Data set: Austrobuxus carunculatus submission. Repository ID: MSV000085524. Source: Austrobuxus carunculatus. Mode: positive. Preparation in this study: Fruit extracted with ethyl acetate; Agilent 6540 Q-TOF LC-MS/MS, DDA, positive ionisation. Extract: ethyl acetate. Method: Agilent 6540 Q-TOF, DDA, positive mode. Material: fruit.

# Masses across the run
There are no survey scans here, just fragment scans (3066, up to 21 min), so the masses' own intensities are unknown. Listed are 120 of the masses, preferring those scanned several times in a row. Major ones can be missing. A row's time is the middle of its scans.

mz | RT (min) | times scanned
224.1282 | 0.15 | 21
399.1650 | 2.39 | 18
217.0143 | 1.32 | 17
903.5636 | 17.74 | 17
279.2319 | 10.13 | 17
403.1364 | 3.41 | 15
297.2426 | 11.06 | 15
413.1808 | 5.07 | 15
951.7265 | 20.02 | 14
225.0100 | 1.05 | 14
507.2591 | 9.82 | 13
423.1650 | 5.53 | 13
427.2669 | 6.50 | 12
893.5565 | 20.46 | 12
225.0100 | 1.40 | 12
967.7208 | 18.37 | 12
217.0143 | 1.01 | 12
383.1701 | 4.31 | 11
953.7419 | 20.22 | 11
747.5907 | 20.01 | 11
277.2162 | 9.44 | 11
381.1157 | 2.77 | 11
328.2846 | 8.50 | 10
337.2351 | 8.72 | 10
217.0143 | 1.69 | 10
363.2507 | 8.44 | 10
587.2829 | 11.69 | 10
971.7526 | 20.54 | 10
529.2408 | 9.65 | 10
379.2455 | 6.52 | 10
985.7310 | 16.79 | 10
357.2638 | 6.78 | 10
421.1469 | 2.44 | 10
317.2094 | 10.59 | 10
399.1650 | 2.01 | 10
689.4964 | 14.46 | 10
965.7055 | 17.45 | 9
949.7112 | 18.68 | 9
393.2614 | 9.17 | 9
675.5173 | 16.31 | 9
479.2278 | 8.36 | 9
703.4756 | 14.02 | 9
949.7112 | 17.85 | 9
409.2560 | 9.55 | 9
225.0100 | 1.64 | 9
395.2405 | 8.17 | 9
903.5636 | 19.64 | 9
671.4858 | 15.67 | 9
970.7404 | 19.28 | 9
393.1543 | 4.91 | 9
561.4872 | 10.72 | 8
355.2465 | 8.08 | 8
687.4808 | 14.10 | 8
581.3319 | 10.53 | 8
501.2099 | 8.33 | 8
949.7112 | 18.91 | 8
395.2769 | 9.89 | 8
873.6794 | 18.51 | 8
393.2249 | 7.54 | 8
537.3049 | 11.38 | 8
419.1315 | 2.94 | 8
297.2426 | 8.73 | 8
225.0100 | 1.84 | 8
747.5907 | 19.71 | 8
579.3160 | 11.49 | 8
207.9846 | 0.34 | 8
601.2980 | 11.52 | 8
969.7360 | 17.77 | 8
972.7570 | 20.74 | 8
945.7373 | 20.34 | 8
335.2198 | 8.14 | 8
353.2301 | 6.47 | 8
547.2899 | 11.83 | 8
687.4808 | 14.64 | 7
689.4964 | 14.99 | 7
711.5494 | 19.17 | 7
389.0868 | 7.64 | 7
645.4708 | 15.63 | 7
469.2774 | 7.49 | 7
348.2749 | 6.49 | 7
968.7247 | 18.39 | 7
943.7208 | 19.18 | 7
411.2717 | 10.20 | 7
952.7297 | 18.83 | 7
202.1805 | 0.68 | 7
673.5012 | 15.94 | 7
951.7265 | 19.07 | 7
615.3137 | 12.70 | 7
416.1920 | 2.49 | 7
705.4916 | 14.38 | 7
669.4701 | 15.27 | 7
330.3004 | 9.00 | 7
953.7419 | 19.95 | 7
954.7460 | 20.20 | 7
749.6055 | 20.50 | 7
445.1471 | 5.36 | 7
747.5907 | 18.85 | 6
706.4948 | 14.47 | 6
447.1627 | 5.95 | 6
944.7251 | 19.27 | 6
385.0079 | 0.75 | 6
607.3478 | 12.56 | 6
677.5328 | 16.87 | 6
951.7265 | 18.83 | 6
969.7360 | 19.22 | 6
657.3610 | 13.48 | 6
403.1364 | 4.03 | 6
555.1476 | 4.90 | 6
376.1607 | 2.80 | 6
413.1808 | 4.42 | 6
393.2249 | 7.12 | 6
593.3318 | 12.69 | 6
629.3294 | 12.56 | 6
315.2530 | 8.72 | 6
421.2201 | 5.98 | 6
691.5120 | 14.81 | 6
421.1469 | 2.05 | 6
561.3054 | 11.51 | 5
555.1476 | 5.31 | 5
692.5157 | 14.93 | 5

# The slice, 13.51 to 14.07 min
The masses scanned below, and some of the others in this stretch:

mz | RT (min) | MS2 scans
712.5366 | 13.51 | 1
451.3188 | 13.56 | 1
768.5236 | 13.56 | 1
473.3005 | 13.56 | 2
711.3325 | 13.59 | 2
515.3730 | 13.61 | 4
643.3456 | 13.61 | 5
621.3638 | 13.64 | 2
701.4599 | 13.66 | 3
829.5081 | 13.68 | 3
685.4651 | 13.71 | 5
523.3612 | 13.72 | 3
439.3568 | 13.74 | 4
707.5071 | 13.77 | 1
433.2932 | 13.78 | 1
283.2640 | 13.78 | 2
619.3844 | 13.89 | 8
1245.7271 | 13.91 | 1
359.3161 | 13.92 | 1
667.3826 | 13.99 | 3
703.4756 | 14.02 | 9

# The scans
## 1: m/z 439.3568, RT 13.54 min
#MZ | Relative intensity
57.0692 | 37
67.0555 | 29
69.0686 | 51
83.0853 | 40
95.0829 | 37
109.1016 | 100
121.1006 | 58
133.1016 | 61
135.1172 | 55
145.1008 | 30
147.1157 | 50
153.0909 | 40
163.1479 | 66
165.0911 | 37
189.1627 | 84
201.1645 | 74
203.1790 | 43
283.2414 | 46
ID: Composition C30H47O2+; not identified further. Confidence 1.00.
Assigned peaks: 57.0692 = C4H9+; 83.0853 = C6H11+; 109.1016 = C8H13+; 121.1006 = C9H13+; 133.1016 = C10H13+; 135.1172 = C10H15+; 145.1008 = C11H13+; 147.1157 = C11H15+; 153.0909 = C9H13O2+; 163.1479 = C12H19+; 165.0911 = C10H13O2+; 189.1627 = C14H21+; 203.1790 = C15H23+; 283.2414 = C21H31+

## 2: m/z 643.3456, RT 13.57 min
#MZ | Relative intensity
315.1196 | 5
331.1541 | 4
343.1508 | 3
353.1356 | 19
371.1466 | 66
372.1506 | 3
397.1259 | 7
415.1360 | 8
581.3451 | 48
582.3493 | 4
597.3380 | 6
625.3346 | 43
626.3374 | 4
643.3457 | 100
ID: C34H52NaO10+; most likely C34H52O10 as [M+Na]+. No structure assigned. Confidence 0.98.
Assigned peaks: 315.1196 = C16H20NaO5+; 331.1541 = C19H23O5+; 343.1508 = C18H24NaO5+; 353.1356 = C19H22NaO5+; 371.1466 = C19H24NaO6+; 397.1259 = C20H22NaO7+; 415.1360 = C20H24NaO8+; 581.3451 = C33H50NaO7+ (CH2O3 lost); 597.3380 = C33H50NaO8+ (CH2O2 lost); 625.3346 = C34H50NaO9+ (H2O lost); 643.3457 = precursor

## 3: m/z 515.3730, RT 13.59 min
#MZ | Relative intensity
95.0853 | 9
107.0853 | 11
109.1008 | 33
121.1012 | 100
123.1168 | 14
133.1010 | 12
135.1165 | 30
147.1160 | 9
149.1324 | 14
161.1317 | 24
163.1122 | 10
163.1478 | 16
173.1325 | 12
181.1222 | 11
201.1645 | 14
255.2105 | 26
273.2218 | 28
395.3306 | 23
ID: Composition C32H51O5+; not identified further. Confidence 0.95.
Assigned peaks: 95.0853 = C7H11+; 107.0853 = C8H11+; 109.1008 = C8H13+; 121.1012 = C9H13+; 123.1168 = C9H15+; 133.1010 = C10H13+; 135.1165 = C10H15+; 147.1160 = C11H15+; 149.1324 = C11H17+; 161.1317 = C12H17+; 163.1122 = C11H15O+; 163.1478 = C12H19+; 173.1325 = C13H17+; 181.1222 = C11H17O2+; 201.1645 = C15H21+; 255.2105 = C19H27+; 273.2218 = C19H29O+; 395.3306 = C28H43O+

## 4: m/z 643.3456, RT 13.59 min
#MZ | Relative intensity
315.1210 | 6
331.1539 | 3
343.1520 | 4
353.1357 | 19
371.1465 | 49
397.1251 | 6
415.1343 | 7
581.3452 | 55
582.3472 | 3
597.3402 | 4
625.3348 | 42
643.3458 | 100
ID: C34H52NaO10+; most likely C34H52O10 as [M+Na]+. No structure assigned. Confidence 0.99.
Assigned peaks: 315.1210 = C16H20NaO5+; 331.1539 = C19H23O5+; 343.1520 = C18H24NaO5+; 353.1357 = C19H22NaO5+; 371.1465 = C19H24NaO6+; 397.1251 = C20H22NaO7+; 415.1343 = C20H24NaO8+; 581.3452 = C33H50NaO7+ (CH2O3 lost); 597.3402 = C33H50NaO8+ (CH2O2 lost); 625.3348 = C34H50NaO9+ (H2O lost); 643.3458 = precursor

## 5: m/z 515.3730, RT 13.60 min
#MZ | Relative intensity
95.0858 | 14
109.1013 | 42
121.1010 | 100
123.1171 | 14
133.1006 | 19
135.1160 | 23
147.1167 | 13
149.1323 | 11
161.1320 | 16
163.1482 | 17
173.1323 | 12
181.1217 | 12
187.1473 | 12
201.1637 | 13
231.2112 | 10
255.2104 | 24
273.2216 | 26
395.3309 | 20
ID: Composition C32H51O5+; not identified further. Confidence 0.95.
Assigned peaks: 95.0858 = C7H11+; 109.1013 = C8H13+; 121.1010 = C9H13+; 123.1171 = C9H15+; 133.1006 = C10H13+; 135.1160 = C10H15+; 147.1167 = C11H15+; 149.1323 = C11H17+; 161.1320 = C12H17+; 163.1482 = C12H19+; 173.1323 = C13H17+; 181.1217 = C11H17O2+; 187.1473 = C14H19+; 201.1637 = C15H21+; 231.2112 = C17H27+; 255.2104 = C19H27+; 273.2216 = C19H29O+; 395.3309 = C28H43O+

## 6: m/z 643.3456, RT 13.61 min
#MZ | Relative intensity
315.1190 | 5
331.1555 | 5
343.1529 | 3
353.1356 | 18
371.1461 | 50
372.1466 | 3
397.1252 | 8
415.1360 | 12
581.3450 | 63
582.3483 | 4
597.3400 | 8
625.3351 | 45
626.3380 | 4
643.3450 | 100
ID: C34H52NaO10+; most likely C34H52O10 as [M+Na]+. No structure assigned. Confidence 0.98.
Assigned peaks: 315.1190 = C16H20NaO5+; 343.1529 = C20H23O5+; 353.1356 = C19H22NaO5+; 371.1461 = C19H24NaO6+; 397.1252 = C20H22NaO7+; 415.1360 = C20H24NaO8+; 581.3450 = C33H50NaO7+ (CH2O3 lost); 597.3400 = C33H50NaO8+ (CH2O2 lost); 625.3351 = C34H50NaO9+ (H2O lost); 643.3450 = precursor

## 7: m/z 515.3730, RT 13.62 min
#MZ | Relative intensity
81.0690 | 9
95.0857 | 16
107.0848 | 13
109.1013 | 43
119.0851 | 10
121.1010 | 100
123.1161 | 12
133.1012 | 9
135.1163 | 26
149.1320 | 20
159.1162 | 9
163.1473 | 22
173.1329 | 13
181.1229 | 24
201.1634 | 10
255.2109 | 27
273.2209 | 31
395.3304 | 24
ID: C32H51O5+; most likely C32H50O5 as [M+H]+. No structure assigned. Confidence 0.80.
Assigned peaks: 81.0690 = C6H9+; 95.0857 = C7H11+; 107.0848 = C8H11+; 109.1013 = C8H13+; 119.0851 = C9H11+; 121.1010 = C9H13+; 123.1161 = C9H15+; 133.1012 = C10H13+; 135.1163 = C10H15+; 149.1320 = C11H17+; 159.1162 = C12H15+; 163.1473 = C12H19+; 173.1329 = C13H17+; 181.1229 = C11H17O2+; 201.1634 = C15H21+; 255.2109 = C19H27+; 273.2209 = C19H29O+; 395.3304 = C28H43O+

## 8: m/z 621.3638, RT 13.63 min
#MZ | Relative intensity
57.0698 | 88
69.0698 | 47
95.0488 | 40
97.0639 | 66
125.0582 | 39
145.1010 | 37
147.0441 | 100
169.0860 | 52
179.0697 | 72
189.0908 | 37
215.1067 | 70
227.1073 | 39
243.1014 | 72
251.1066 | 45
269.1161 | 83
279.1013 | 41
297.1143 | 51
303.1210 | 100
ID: Elutes with scan 2, and together they fit one molecule, C34H52O10, as [M+Na]+ there and [M+H]+ here. So this ion is probably C34H53O10+.
Assigned peaks: 57.0698 = C4H9+; 69.0698 = C5H9+; 95.0488 = C6H7O+; 97.0639 = C6H9O+; 145.1010 = C11H13+; 147.0441 = C9H7O2+; 169.0860 = C9H13O3+; 179.0697 = C10H11O3+; 189.0908 = C12H13O2+; 215.1067 = C14H15O2+; 227.1073 = C15H15O2+; 243.1014 = C15H15O3+; 251.1066 = C17H15O2+; 269.1161 = C17H17O3+; 279.1013 = C18H15O3+

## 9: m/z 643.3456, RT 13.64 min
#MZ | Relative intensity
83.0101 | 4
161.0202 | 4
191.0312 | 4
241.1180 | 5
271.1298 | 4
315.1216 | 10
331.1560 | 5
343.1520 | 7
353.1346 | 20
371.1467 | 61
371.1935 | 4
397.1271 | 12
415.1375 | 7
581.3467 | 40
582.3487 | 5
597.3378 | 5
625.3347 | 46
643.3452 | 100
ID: C34H52NaO10+; most likely C34H52O10 as [M+Na]+. No structure assigned. Confidence 0.96.
Assigned peaks: 83.0101 = C2H4NaO2+; 161.0202 = C7H6NaO3+; 191.0312 = C8H8NaO4+; 271.1298 = C15H20NaO3+; 315.1216 = C18H19O5+; 343.1520 = C18H24NaO5+; 353.1346 = C19H22NaO5+; 371.1467 = C19H24NaO6+; 597.3378 = C33H50NaO8+ (CH2O2 lost); 625.3347 = C34H50NaO9+ (H2O lost); 643.3452 = precursor

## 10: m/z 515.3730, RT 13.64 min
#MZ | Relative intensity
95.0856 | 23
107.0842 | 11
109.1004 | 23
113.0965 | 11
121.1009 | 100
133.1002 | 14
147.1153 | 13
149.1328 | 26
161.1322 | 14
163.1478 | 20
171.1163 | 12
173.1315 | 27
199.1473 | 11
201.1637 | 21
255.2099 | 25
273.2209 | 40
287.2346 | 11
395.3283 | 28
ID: C32H51O5+; most likely C32H50O5 as [M+H]+. No structure assigned. Confidence 0.78.
Assigned peaks: 95.0856 = C7H11+; 109.1004 = C8H13+; 113.0965 = C7H13O+; 121.1009 = C9H13+; 133.1002 = C10H13+; 149.1328 = C11H17+; 161.1322 = C12H17+; 163.1478 = C12H19+; 171.1163 = C13H15+; 173.1315 = C13H17+; 199.1473 = C15H19+; 201.1637 = C15H21+; 255.2099 = C19H27+; 273.2209 = C19H29O+

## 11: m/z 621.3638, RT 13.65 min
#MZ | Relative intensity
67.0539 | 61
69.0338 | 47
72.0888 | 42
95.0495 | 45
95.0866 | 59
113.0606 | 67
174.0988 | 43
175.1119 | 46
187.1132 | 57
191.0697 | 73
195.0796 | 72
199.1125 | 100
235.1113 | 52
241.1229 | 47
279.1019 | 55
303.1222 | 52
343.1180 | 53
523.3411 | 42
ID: Appears at about the same time as scan 2, and the two masses fit one molecule, C34H52O10, as [M+Na]+ there and [M+H]+ here. That would make the ion C34H53O10+.
Assigned peaks: 67.0539 = C5H7+; 69.0338 = C4H5O+; 95.0495 = C6H7O+; 175.1119 = C12H15O+; 191.0697 = C11H11O3+; 195.0796 = C14H11O+; 199.1125 = C14H15O+; 235.1113 = C17H15O+; 241.1229 = C16H17O2+; 279.1019 = C18H15O3+; 303.1222 = C17H19O5+; 523.3411 = C33H47O5+

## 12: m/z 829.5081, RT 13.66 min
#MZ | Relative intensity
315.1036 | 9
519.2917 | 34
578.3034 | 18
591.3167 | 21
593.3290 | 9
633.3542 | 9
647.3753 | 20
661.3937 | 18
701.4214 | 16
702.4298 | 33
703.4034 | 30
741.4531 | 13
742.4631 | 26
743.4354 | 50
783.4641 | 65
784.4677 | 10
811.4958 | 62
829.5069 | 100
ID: Losses from the precursor: H2O to 811.4958, C2H6O to 783.4641. Formula: undetermined. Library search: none.

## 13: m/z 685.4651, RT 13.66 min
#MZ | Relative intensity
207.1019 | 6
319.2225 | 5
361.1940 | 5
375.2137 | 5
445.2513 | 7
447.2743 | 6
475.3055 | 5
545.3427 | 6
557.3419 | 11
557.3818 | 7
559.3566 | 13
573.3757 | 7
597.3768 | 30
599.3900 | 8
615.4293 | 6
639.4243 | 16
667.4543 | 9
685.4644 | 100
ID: Losses from the precursor: H2O to 667.4543. Formula: undetermined. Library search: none.

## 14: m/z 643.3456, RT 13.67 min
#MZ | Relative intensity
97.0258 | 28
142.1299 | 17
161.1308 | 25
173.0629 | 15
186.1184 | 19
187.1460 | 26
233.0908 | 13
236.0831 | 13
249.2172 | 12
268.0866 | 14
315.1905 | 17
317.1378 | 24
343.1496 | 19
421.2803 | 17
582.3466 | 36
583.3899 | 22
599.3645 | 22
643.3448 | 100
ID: Composition C34H52NaO10+; not identified further. This scan alone may not settle the call.

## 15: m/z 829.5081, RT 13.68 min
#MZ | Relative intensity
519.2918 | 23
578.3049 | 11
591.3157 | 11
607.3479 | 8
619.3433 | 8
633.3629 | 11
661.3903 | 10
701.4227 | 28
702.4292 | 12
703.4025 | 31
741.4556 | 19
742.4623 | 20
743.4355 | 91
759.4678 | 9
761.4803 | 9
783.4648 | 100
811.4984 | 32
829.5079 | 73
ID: Losses from the precursor: H2O to 811.4984, C2H6O to 783.4648. Formula: undetermined. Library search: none.

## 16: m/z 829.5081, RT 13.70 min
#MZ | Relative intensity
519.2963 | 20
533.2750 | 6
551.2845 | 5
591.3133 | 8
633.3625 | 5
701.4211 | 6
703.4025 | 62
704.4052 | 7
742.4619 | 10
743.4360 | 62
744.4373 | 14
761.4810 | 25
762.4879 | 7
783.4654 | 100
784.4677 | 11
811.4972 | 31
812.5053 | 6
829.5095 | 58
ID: Losses from the precursor: H2O to 811.4972, C2H6O to 783.4654. Formula: undetermined. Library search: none.

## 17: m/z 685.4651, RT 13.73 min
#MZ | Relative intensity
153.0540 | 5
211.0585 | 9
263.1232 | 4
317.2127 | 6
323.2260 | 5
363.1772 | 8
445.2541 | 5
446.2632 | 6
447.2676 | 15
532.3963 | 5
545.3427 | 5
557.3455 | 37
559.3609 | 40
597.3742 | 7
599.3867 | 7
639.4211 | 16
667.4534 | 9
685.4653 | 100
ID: Losses from the precursor: H2O to 667.4534, C2H6O to 639.4211. Formula: undetermined. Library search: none.

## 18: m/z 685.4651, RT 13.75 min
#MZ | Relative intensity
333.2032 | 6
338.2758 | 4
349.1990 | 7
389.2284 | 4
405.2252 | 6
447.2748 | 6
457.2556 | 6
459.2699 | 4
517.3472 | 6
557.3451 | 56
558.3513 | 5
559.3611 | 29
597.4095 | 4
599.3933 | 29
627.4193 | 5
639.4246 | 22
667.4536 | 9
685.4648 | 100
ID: Losses from the precursor: H2O to 667.4536. Formula: undetermined. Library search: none.

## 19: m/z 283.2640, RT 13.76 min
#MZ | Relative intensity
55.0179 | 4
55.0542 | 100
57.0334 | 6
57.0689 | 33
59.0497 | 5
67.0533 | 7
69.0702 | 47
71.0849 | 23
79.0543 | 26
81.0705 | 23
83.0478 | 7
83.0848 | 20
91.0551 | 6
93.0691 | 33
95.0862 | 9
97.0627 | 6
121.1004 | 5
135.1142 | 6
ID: Composition C18H35O2+; not identified further. Confidence 1.00.
Assigned peaks: 55.0179 = C3H3O+; 55.0542 = C4H7+; 57.0334 = C3H5O+; 57.0689 = C4H9+; 59.0497 = C3H7O+; 67.0533 = C5H7+; 69.0702 = C5H9+; 71.0849 = C5H11+; 79.0543 = C6H7+; 81.0705 = C6H9+; 83.0848 = C6H11+; 93.0691 = C7H9+; 95.0862 = C7H11+; 121.1004 = C9H13+

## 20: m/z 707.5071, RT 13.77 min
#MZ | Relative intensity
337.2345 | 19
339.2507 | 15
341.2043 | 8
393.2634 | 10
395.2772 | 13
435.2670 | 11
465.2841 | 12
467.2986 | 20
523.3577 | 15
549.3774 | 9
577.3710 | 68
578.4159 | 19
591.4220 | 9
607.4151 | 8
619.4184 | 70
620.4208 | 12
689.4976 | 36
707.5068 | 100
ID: Losses from the precursor: H2O to 689.4976. Formula: undetermined. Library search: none.

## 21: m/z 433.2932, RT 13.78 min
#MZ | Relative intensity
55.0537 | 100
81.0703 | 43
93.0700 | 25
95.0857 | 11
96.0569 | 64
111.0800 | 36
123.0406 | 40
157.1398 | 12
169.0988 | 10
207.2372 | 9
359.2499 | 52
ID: Fragments with one fitting formula: 111.0800 C7H11O+, 95.0857 C7H11+, 93.0700 C7H9+, 81.0703 C6H9+, 55.0537 C4H7+. Formula: undetermined. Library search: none.

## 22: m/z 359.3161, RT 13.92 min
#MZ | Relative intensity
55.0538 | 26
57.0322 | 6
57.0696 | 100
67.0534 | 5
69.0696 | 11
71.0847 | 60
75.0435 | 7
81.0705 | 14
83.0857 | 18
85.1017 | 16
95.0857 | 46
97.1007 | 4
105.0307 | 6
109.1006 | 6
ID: [M+H]+ of MG 18:0, C21H42O4; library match, given at the level the spectrum supports. The spectrum gives chain length, not branching or attachment site.
Assigned peaks: 55.0538 = C4H7+; 57.0696 = C4H9+; 67.0534 = C5H7+; 69.0696 = C5H9+; 71.0847 = C5H11+; 75.0435 = C3H7O2+; 81.0705 = C6H9+; 83.0857 = C6H11+; 85.1017 = C6H13+; 95.0857 = C7H11+; 97.1007 = C7H13+; 109.1006 = C8H13+

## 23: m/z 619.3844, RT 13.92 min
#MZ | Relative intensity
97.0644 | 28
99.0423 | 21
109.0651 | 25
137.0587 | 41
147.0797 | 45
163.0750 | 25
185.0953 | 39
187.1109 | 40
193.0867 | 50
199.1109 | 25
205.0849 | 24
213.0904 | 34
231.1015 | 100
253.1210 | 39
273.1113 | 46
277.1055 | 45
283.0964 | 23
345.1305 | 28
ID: Tentative composition C35H55O9+. Confidence 0.87.
Assigned peaks: 97.0644 = C6H9O+; 109.0651 = C7H9O+; 137.0587 = C8H9O2+; 147.0797 = C10H11O+; 163.0750 = C10H11O2+; 185.0953 = C13H13O+; 187.1109 = C13H15O+; 199.1109 = C14H15O+; 205.0849 = C12H13O3+; 213.0904 = C14H13O2+; 231.1015 = C14H15O3+; 273.1113 = C16H17O4+; 283.0964 = C17H15O4+

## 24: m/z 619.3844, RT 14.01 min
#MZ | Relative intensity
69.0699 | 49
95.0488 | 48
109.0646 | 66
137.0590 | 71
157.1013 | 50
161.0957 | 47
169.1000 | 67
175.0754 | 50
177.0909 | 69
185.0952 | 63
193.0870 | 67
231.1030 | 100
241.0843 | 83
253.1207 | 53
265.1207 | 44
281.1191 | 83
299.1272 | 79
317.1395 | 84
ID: Tentative composition C35H55O9+. Confidence 0.87.
Candidates for C35H58O11 [M+H-2H2O]+, with the chance of each: Filipin III, CCCCCC(O)C1C(=O)OC(C)C(O)C=CC=CC=CC=CC=C(C)C(O)CC(O)CC(O)CC(O)CC(O)CC(O)CC1O, p=0.25; none of these, p=0.75
Assigned peaks: 69.0699 = C5H9+; 95.0488 = C6H7O+; 109.0646 = C7H9O+; 137.0590 = C8H9O2+; 157.1013 = C12H13+; 161.0957 = C11H13O+; 169.1000 = C13H13+; 175.0754 = C11H11O2+; 177.0909 = C11H13O2+; 185.0952 = C13H13O+; 299.1272 = C18H19O4+

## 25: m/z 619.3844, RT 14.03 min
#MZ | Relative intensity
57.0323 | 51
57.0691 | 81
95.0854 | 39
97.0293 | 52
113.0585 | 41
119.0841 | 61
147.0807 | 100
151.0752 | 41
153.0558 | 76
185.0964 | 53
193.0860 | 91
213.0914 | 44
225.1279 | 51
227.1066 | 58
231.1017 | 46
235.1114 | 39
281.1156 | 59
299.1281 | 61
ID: Tentative composition C35H55O9+. Confidence 0.83.
Assigned peaks: 57.0691 = C4H9+; 95.0854 = C7H11+; 147.0807 = C10H11O+; 151.0752 = C9H11O2+; 185.0964 = C13H13O+; 193.0860 = C11H13O3+; 213.0914 = C14H13O2+; 225.1279 = C16H17O+; 227.1066 = C15H15O2+; 231.1017 = C14H15O3+; 235.1114 = C17H15O+; 299.1281 = C18H19O4+

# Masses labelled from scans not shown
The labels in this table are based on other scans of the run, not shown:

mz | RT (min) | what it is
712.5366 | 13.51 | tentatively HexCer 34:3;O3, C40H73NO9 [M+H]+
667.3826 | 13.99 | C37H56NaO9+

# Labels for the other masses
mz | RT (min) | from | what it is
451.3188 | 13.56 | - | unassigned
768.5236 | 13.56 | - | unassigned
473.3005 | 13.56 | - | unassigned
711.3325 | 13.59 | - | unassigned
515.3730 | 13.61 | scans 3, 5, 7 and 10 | probably C32H50O5 [M+H]+
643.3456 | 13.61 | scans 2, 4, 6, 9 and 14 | probably C34H52O10 [M+Na]+
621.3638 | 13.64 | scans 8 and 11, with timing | probably [M+H]+ of the molecule that gives 643.3456 (C34H52O10)
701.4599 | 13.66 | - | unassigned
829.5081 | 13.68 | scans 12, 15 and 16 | unassigned
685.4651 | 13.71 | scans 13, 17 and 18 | unassigned
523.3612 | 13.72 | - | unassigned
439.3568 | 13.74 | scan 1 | C30H47O2+
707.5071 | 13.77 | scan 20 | unassigned
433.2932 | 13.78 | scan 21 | unassigned
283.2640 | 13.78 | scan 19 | C18H35O2+
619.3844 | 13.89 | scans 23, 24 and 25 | tentatively C35H55O9+
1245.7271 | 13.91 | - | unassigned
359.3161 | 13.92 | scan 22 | putatively MG 18:0, C21H42O4 [M+H]+
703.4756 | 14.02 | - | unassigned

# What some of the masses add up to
- At 13.61 min, 2 masses probably come from one molecule, C34H52O10: 643.3456 [M+Na]+ and 621.3638 [M+H]+.